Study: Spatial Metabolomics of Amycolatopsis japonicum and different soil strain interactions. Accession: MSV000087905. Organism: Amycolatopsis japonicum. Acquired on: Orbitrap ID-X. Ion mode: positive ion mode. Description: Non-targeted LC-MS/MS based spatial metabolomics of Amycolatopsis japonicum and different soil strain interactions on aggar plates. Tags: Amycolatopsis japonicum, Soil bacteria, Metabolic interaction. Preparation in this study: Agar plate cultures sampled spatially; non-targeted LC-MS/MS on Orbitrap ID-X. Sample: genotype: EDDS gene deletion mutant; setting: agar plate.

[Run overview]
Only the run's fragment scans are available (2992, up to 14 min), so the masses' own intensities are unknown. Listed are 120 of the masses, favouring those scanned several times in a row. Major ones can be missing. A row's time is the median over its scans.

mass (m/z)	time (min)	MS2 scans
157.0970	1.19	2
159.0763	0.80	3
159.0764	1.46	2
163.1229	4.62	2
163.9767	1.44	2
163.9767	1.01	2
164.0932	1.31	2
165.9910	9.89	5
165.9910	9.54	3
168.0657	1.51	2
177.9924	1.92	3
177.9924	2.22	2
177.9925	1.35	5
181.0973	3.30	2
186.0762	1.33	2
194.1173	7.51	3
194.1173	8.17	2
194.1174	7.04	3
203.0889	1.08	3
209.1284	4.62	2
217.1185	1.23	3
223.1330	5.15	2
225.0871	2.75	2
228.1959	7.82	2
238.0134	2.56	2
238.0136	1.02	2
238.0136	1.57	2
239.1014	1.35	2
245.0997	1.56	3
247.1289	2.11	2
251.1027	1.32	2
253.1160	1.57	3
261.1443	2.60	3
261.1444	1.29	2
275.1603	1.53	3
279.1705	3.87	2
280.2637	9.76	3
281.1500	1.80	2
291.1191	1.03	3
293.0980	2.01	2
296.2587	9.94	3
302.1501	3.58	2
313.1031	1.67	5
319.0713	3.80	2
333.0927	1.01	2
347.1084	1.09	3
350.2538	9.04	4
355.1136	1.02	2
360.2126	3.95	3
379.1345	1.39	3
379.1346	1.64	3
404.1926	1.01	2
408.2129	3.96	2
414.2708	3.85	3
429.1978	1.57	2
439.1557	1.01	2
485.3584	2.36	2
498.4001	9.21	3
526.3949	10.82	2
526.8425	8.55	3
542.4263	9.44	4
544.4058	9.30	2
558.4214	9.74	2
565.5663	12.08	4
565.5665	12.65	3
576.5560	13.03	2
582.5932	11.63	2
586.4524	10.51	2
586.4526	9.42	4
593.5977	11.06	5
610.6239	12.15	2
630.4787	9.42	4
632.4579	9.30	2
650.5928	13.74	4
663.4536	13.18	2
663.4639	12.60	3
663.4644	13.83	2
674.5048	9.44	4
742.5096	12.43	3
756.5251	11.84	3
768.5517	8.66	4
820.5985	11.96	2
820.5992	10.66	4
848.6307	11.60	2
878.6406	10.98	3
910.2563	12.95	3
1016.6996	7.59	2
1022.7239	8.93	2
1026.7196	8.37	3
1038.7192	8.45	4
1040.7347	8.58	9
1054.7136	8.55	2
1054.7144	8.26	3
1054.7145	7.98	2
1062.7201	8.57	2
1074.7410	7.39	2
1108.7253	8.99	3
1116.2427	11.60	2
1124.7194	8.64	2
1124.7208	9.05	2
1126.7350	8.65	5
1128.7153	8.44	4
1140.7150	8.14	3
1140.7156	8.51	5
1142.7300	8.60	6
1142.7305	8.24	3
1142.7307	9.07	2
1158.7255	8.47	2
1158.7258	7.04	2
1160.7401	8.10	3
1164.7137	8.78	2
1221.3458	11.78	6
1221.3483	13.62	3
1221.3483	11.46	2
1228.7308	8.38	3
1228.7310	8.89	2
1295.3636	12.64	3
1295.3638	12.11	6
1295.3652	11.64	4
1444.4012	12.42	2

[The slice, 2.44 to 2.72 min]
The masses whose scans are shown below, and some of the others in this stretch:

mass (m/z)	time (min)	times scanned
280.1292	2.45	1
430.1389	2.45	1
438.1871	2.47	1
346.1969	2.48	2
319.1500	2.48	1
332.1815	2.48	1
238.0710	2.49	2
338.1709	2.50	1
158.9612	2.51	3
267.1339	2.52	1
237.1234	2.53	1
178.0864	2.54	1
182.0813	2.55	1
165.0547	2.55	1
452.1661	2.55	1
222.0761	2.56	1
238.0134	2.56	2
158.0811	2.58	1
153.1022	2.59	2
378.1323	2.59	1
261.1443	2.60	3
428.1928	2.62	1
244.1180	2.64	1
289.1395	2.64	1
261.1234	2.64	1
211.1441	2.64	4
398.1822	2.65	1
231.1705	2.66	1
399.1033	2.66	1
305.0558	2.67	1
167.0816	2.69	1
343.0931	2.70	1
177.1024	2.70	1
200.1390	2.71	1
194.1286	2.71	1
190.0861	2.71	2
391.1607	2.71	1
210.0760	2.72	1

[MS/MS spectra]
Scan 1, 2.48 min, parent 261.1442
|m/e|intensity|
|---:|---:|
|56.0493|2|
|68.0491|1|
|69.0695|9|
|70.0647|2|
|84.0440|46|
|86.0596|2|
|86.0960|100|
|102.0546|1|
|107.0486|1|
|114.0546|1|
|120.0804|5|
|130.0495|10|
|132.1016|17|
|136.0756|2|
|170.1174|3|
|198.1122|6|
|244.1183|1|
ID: [M+H]+, C11H20N2O5, CC(C)CC(N=C(O)CCC(N)C(=O)O)C(=O)O, gamma-Glutamylleucine [level 2] A positional isomer or stereoisomer could give the same spectrum.
Fragment ions:
  244.1183 = C11H18NO5+
  198.1122 = C10H16NO3+
  170.1174 = C9H16NO2+
  132.1016 = C6H14NO2+
  130.0495 = C5H8NO3+
  102.0546 = C4H8NO2+
  86.0960 = C5H12N+
  86.0596 = C4H8NO+
  84.0440 = C4H6NO+
  56.0493 = C3H6N+

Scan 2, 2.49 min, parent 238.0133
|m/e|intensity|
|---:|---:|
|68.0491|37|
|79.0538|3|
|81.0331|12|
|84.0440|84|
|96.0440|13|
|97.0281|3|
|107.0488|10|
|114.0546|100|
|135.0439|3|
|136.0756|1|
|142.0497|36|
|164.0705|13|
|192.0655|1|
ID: Tentative formulas, best first: C5H8N3O6S+, score 0.25. Low-mass fragments fit 84.0440 C4H6NO+. Commonly read as 84.0440 (glutamate or glutamine fragment), though other structures fit.

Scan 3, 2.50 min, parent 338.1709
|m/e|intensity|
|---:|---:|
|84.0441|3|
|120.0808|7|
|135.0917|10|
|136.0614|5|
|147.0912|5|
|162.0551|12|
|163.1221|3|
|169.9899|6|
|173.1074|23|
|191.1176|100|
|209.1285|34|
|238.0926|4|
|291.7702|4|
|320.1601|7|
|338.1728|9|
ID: Composition C16H24N3O5+; not identified further. Class: Carboxylic acids and derivatives.
Fragment ions:
  338.1728 = precursor
  320.1601 = C16H22N3O4+
  209.1285 = C11H17N2O2+
  191.1176 = C11H15N2O+
  173.1074 = C11H13N2+
  162.0551 = C9H8NO2+
  147.0912 = C9H11N2+
  135.0917 = C8H11N2+
  120.0808 = C8H10N+

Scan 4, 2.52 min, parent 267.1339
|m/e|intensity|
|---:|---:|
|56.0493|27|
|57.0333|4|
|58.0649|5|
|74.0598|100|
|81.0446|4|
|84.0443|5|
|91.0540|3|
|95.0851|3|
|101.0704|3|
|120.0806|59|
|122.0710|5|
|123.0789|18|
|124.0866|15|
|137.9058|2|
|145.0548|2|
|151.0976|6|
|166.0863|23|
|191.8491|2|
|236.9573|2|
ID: Level 3: C13H18N2O4 | [M+H]+ | H-Thr-Phe-OH or isomer | CC(O)C(N)C(=O)NC(Cc1ccccc1)C(=O)O. Compound class: Organic acids and derivatives > Carboxylic acids and derivatives.
Fragment ions:
  166.0863 = C9H12NO2+
  120.0806 = C8H10N+
  101.0704 = C4H9N2O+
  91.0540 = C7H7+
  84.0443 = C4H6NO+
  74.0598 = C3H8NO+
  58.0649 = C3H8N+
  57.0333 = C3H5O+
  56.0493 = C3H6N+

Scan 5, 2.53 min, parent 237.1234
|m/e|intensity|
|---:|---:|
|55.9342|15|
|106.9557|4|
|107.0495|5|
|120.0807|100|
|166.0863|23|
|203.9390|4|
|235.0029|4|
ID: Ion C12H17N2O3+, likely [M+H]+ of C12H16N2O3; structure open. Class: Carboxylic acids and derivatives.
Possible structures for C12H16N2O3 [M+H]+ (probability):
  Ala-phe, CC(N)C(=O)NC(Cc1ccccc1)C(=O)O, p=0.30
  something else, p=0.70
Fragment ions:
  166.0863 = C9H12NO2+
  120.0807 = C8H10N+
  107.0495 = C7H7O+

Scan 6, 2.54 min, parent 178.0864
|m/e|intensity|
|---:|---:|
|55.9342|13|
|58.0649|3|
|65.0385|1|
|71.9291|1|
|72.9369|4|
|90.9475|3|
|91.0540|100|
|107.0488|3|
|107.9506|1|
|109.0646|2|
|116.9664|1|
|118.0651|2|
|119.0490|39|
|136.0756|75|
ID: Composition C10H12NO2+; not identified further.
Fragment ions:
  136.0756 = C8H10NO+
  119.0490 = C8H7O+
  91.0540 = C7H7+

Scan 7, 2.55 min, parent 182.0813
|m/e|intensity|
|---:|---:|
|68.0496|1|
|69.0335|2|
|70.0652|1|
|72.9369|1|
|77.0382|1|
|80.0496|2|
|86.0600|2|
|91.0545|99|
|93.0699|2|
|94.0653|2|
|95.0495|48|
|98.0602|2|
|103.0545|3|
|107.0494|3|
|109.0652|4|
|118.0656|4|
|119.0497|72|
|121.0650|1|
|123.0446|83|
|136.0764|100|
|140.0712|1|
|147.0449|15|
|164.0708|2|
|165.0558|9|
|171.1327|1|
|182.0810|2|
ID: [M+H]+, C9H11NO3, NC(Cc1ccc(O)cc1)C(=O)O, Tyrosine [level 2]. Belongs to Organic acids and derivatives > Carboxylic acids and derivatives.
Fragment ions:
  182.0810 = precursor
  123.0446 = C7H7O2+
  121.0650 = C8H9O+
  119.0497 = C8H7O+
  118.0656 = C8H8N+
  109.0652 = C7H9O+ (piece *Cc1ccc(O)cc1)
  107.0494 = C7H7O+ hydroxybenzyl
  103.0545 = C8H7+
  95.0495 = C6H7O+ (piece *c1ccc(O)cc1)
  93.0699 = C7H9+
  91.0545 = C7H7+ benzyl/tropylium
  77.0382 = C6H5+ phenyl

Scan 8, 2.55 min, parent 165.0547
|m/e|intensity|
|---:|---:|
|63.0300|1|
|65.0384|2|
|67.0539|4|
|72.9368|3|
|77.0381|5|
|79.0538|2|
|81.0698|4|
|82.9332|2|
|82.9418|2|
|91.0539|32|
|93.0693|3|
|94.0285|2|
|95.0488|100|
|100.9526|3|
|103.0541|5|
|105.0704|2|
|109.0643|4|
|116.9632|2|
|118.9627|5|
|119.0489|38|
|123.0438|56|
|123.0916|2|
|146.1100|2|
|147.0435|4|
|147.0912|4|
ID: Appears at about the same time as scan 7, and together they fit one molecule, C9H11NO3, as [M+H]+ there and [M+H-NH3]+ here. So this ion is probably C9H9O3+.
Fragment ions:
  147.0435 = C9H7O2+
  123.0438 = C7H7O2+
  119.0489 = C8H7O+
  109.0643 = C7H9O+
  103.0541 = C8H7+
  95.0488 = C6H7O+
  93.0693 = C7H9+
  91.0539 = C7H7+
  79.0538 = C6H7+
  77.0381 = C6H5+

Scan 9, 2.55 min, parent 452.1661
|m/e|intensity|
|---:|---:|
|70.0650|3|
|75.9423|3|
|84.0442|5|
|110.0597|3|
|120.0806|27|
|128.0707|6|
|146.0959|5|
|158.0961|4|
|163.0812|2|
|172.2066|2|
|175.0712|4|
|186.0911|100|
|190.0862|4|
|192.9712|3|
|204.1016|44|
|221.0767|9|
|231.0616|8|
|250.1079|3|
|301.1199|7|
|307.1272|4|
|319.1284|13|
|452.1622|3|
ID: Tentative formulas, best first: C20H26N3O9+, score 0.67. The first would be C20H25N3O9 as [M+H]+. If C20H26N3O9+: fragment formulas: 319.1284 C16H19N2O5+, 231.0616 C8H11N2O6+, 221.0767 C7H13N2O6+, 204.1016 C12H14NO2+, 186.0911 C12H12NO+, 158.0961 C11H12N+, 146.0959 C10H12N+, 128.0707 C6H10NO2+, 120.0806 C8H10N+, 84.0442 C4H6NO+.

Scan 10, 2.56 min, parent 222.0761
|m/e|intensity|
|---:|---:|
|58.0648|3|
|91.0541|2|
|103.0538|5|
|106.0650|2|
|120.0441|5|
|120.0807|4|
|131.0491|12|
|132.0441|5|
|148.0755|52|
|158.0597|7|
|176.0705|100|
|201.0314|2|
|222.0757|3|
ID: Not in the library, but it fragments like Indole-3-pyrubate (O=C(O)C(=O)Cc1c[nH]c2ccccc12) offset by +18.0106 = +H2O. Ion formula C11H12NO4+. Treat the relationship as a lead only.
Fragment ions:
  222.0757 = precursor
  176.0705 = C10H10NO2+
  158.0597 = C10H8NO+
  148.0755 = C9H10NO+
  131.0491 = C9H7O+
  120.0807 = C8H10N+
  120.0441 = C7H6NO+
  103.0538 = C8H7+

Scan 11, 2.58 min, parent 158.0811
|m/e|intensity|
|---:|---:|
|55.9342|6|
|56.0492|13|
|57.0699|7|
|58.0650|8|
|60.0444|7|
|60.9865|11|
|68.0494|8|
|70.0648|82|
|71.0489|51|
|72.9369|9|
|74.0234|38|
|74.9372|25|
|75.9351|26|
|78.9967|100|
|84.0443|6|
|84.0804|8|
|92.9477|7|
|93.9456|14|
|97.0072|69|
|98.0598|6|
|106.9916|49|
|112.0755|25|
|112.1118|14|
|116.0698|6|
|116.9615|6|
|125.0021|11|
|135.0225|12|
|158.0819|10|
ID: Composition C7H12NO3+; not identified further. Some main peaks are unassigned, so the spectrum may be mixed.

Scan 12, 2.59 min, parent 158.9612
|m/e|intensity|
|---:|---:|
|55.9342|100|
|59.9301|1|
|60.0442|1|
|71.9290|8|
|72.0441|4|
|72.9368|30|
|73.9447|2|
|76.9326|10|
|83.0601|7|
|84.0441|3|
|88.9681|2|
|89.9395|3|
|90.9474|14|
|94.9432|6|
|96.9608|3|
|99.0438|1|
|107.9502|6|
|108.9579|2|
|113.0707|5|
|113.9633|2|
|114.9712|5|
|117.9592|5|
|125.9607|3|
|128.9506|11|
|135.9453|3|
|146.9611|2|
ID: Reads as inorganic or metal-containing ion.

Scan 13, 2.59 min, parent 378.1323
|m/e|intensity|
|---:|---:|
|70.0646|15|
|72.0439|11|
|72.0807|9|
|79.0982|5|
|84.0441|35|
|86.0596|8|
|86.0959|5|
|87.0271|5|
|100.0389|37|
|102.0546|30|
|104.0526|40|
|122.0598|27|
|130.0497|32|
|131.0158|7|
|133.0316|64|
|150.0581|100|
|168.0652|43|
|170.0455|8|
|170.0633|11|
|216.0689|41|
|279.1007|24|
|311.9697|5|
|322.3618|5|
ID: Ion C14H24N3O7S+, likely [M+H]+ of C14H23N3O7S; structure open. Class: Carboxylic acids and derivatives.
Possible structures for C14H23N3O7S [M+H]+ (probability):
  CSCCC(NC(=O)CCC(NC(=O)CNC(C)=O)C(=O)O)C(=O)O (in silico), p=0.19
  something else, p=0.81
Fragment ions:
  279.1007 = C10H19N2O5S+
  216.0689 = C9H14NO3S+
  170.0633 = C8H12NOS+
  168.0652 = C8H10NO3+
  150.0581 = C5H12NO2S+
  133.0316 = C5H9O2S+
  131.0158 = C5H7O2S+
  130.0497 = C5H8NO3+
  122.0598 = C7H8NO+
  104.0526 = C4H10NS+
  102.0546 = C4H8NO2+
  100.0389 = C4H6NO2+
  87.0271 = C4H7S+
  86.0959 = C5H12N+
  86.0596 = C4H8NO+
  84.0441 = C4H6NO+
  72.0807 = C4H10N+
  72.0439 = C3H6NO+
  70.0646 = C4H8N+

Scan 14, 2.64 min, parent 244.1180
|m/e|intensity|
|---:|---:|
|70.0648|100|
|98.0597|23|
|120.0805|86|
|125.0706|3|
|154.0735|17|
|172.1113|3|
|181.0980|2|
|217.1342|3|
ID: Appears at about the same time as scan 1, and the two masses fit one molecule, C11H20N2O5, as [M+H]+ there and [M+H-NH3]+ here. The ion is then C11H18NO5+.
Fragment ions:
  120.0805 = C8H10N+
  98.0597 = C5H8NO+
  70.0648 = C4H8N+

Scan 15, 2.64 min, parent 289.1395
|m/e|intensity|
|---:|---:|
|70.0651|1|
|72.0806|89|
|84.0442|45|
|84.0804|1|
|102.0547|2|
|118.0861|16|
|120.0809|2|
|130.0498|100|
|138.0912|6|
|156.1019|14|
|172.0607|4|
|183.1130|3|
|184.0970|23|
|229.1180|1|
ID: Ion C12H21N2O6+, likely [M+H]+ of C12H20N2O6; structure open.
Possible structures for C12H20N2O6 [M+H]+ (probability):
  CC(=O)NC(CCC(=O)NC(C(=O)O)C(C)C)C(=O)O (in silico), p=0.22
  something else, p=0.78
Fragment ions:
  184.0970 = C9H14NO3+
  156.1019 = C8H14NO2+
  138.0912 = C8H12NO+
  130.0498 = C5H8NO3+
  118.0861 = C5H12NO2+
  84.0442 = C4H6NO+
  72.0806 = C4H10N+

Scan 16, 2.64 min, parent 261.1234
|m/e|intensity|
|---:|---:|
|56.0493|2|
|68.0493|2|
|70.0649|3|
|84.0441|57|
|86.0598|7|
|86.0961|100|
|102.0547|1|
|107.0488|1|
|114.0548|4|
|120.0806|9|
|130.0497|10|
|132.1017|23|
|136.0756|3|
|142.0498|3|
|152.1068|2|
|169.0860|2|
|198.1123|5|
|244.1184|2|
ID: Composition C14H17N2O3+; not identified further. Class: Carboxylic acids and derivatives.
Fragment ions:
  130.0497 = C5H8NO3+
  120.0806 = C8H10N+
  86.0961 = C5H12N+
  86.0598 = C4H8NO+
  84.0441 = C4H6NO+

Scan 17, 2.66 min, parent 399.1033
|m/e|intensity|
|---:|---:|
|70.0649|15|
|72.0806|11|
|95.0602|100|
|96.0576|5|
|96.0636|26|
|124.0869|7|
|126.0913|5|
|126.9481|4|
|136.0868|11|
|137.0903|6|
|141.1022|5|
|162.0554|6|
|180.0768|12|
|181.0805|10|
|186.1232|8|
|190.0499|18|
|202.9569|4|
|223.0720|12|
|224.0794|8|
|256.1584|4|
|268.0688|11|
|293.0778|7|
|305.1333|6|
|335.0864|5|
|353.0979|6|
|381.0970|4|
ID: Low-mass fragments fit 141.1022 C7H13N2O+, 136.0868 C7H10N3+, 126.0913 C7H12NO+, 124.0869 C6H10N3+, 95.0602 C5H7N2+, 72.0806 C4H10N+, 70.0649 C4H8N+.

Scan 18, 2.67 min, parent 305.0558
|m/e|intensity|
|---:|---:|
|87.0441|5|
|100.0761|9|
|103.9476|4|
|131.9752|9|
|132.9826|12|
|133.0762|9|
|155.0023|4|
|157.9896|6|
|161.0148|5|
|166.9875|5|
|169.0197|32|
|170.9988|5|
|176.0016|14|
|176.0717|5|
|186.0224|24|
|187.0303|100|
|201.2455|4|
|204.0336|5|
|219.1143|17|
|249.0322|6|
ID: Low-mass fragments fit 100.0761 C5H10NO+.

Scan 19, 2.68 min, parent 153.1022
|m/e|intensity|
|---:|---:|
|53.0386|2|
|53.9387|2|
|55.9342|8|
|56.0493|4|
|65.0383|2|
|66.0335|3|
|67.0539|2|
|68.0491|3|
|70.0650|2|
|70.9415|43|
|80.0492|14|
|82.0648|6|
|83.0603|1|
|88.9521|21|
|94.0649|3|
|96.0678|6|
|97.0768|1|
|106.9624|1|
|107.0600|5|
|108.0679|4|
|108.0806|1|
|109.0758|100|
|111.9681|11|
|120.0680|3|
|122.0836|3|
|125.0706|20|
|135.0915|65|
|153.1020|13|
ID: Ion C8H13N2O+, likely [M+H]+ of C8H12N2O; structure open. Class: Diazines.
Fragment ions:
  153.1020 = precursor
  135.0915 = C8H11N2+
  125.0706 = C6H9N2O+
  109.0758 = C6H9N2+
  107.0600 = C6H7N2+
  82.0648 = C5H8N+
  80.0492 = C5H6N+

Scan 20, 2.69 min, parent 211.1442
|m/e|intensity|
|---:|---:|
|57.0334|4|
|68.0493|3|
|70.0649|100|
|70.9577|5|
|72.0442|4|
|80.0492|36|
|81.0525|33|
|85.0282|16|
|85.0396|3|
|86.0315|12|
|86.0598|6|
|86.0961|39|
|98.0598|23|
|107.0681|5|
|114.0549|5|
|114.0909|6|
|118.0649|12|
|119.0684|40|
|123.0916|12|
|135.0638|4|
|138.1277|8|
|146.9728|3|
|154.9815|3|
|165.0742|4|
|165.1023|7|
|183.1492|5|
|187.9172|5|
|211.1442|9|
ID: [M+H]+ of C11H18N2O2; probably Cyclo(proline-leucine), CC(C)CC1NC(=O)C2CCCN2C1=O or a near isomer.
Fragment ions:
  211.1442 = precursor
  183.1492 = C10H19N2O+
  165.1023 = C9H13N2O+
  138.1277 = C9H16N+
  123.0916 = C7H11N2+
  118.0649 = C8H8N+
  114.0909 = C6H12NO+
  114.0549 = C5H8NO2+
  98.0598 = C5H8NO+
  86.0961 = C5H12N+
  86.0598 = C4H8NO+
  85.0282 = C4H5O2+
  80.0492 = C5H6N+
  72.0442 = C3H6NO+
  70.0649 = C4H8N+
  57.0334 = C3H5O+

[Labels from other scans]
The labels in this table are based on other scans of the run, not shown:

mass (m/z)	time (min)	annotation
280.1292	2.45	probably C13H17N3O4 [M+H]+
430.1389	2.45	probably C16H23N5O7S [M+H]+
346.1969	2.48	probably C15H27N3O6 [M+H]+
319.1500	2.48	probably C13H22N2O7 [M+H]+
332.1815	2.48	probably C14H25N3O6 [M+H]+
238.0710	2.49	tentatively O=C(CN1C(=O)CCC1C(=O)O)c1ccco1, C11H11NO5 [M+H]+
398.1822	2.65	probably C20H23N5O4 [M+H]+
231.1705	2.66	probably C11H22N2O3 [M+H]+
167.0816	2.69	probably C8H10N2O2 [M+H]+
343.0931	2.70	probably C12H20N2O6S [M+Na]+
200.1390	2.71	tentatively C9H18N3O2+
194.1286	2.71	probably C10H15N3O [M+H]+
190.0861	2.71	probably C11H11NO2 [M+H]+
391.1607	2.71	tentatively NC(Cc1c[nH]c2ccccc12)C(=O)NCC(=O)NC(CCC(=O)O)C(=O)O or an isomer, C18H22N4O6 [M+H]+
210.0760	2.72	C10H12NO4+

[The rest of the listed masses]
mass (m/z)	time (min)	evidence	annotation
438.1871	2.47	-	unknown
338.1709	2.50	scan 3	C16H24N3O5+
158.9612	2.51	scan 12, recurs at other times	probably an inorganic or metal-containing ion (perhaps background, or a peak's tail)
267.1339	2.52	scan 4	tentatively H-Thr-Phe-OH or an isomer, C13H18N2O4 [M+H]+
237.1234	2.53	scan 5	probably C12H16N2O3 [M+H]+
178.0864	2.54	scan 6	C10H12NO2+
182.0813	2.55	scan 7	putatively Tyrosine, C9H11NO3 [M+H]+
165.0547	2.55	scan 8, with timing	probably [M+H-NH3]+ of the molecule that gives 182.0813 (putatively Tyrosine)
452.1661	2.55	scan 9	unknown
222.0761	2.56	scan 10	C11H12NO4+
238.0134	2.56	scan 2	unknown
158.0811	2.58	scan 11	probably C7H12NO3+ (the spectrum may be mixed)
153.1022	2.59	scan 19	probably C8H12N2O [M+H]+
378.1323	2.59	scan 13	probably C14H23N3O7S [M+H]+
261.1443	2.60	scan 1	putatively gamma-Glutamylleucine or an isomer, C11H20N2O5 [M+H]+
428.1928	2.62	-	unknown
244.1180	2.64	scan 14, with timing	probably [M+H-NH3]+ of the molecule that gives 261.1443 (putatively gamma-Glutamylleucine or an isomer)
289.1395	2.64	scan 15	probably C12H20N2O6 [M+H]+
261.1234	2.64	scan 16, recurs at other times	C14H17N2O3+ (perhaps background, or a peak's tail)
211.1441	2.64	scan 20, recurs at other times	likely Cyclo(proline-leucine) or an isomer, C11H18N2O2 [M+H]+ (perhaps background, or a peak's tail)
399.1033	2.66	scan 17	unknown
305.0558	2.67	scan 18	unknown
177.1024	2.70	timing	probably [M+H-NH3]+ of the molecule that gives 194.1286 (C10H15N3O)

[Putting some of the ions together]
- At 2.55 min, 2 masses probably come from one molecule, putatively Tyrosine (C9H11NO3): 182.0813 [M+H]+ and 165.0547 [M+H-NH3]+.
- At 2.60 min, 2 masses probably come from one molecule, putatively gamma-Glutamylleucine or an isomer (C11H20N2O5): 261.1443 [M+H]+ and 244.1180 [M+H-NH3]+.
- At 2.71 min, 2 masses probably come from one molecule, C10H15N3O: 194.1286 [M+H]+ and 177.1024 [M+H-NH3]+.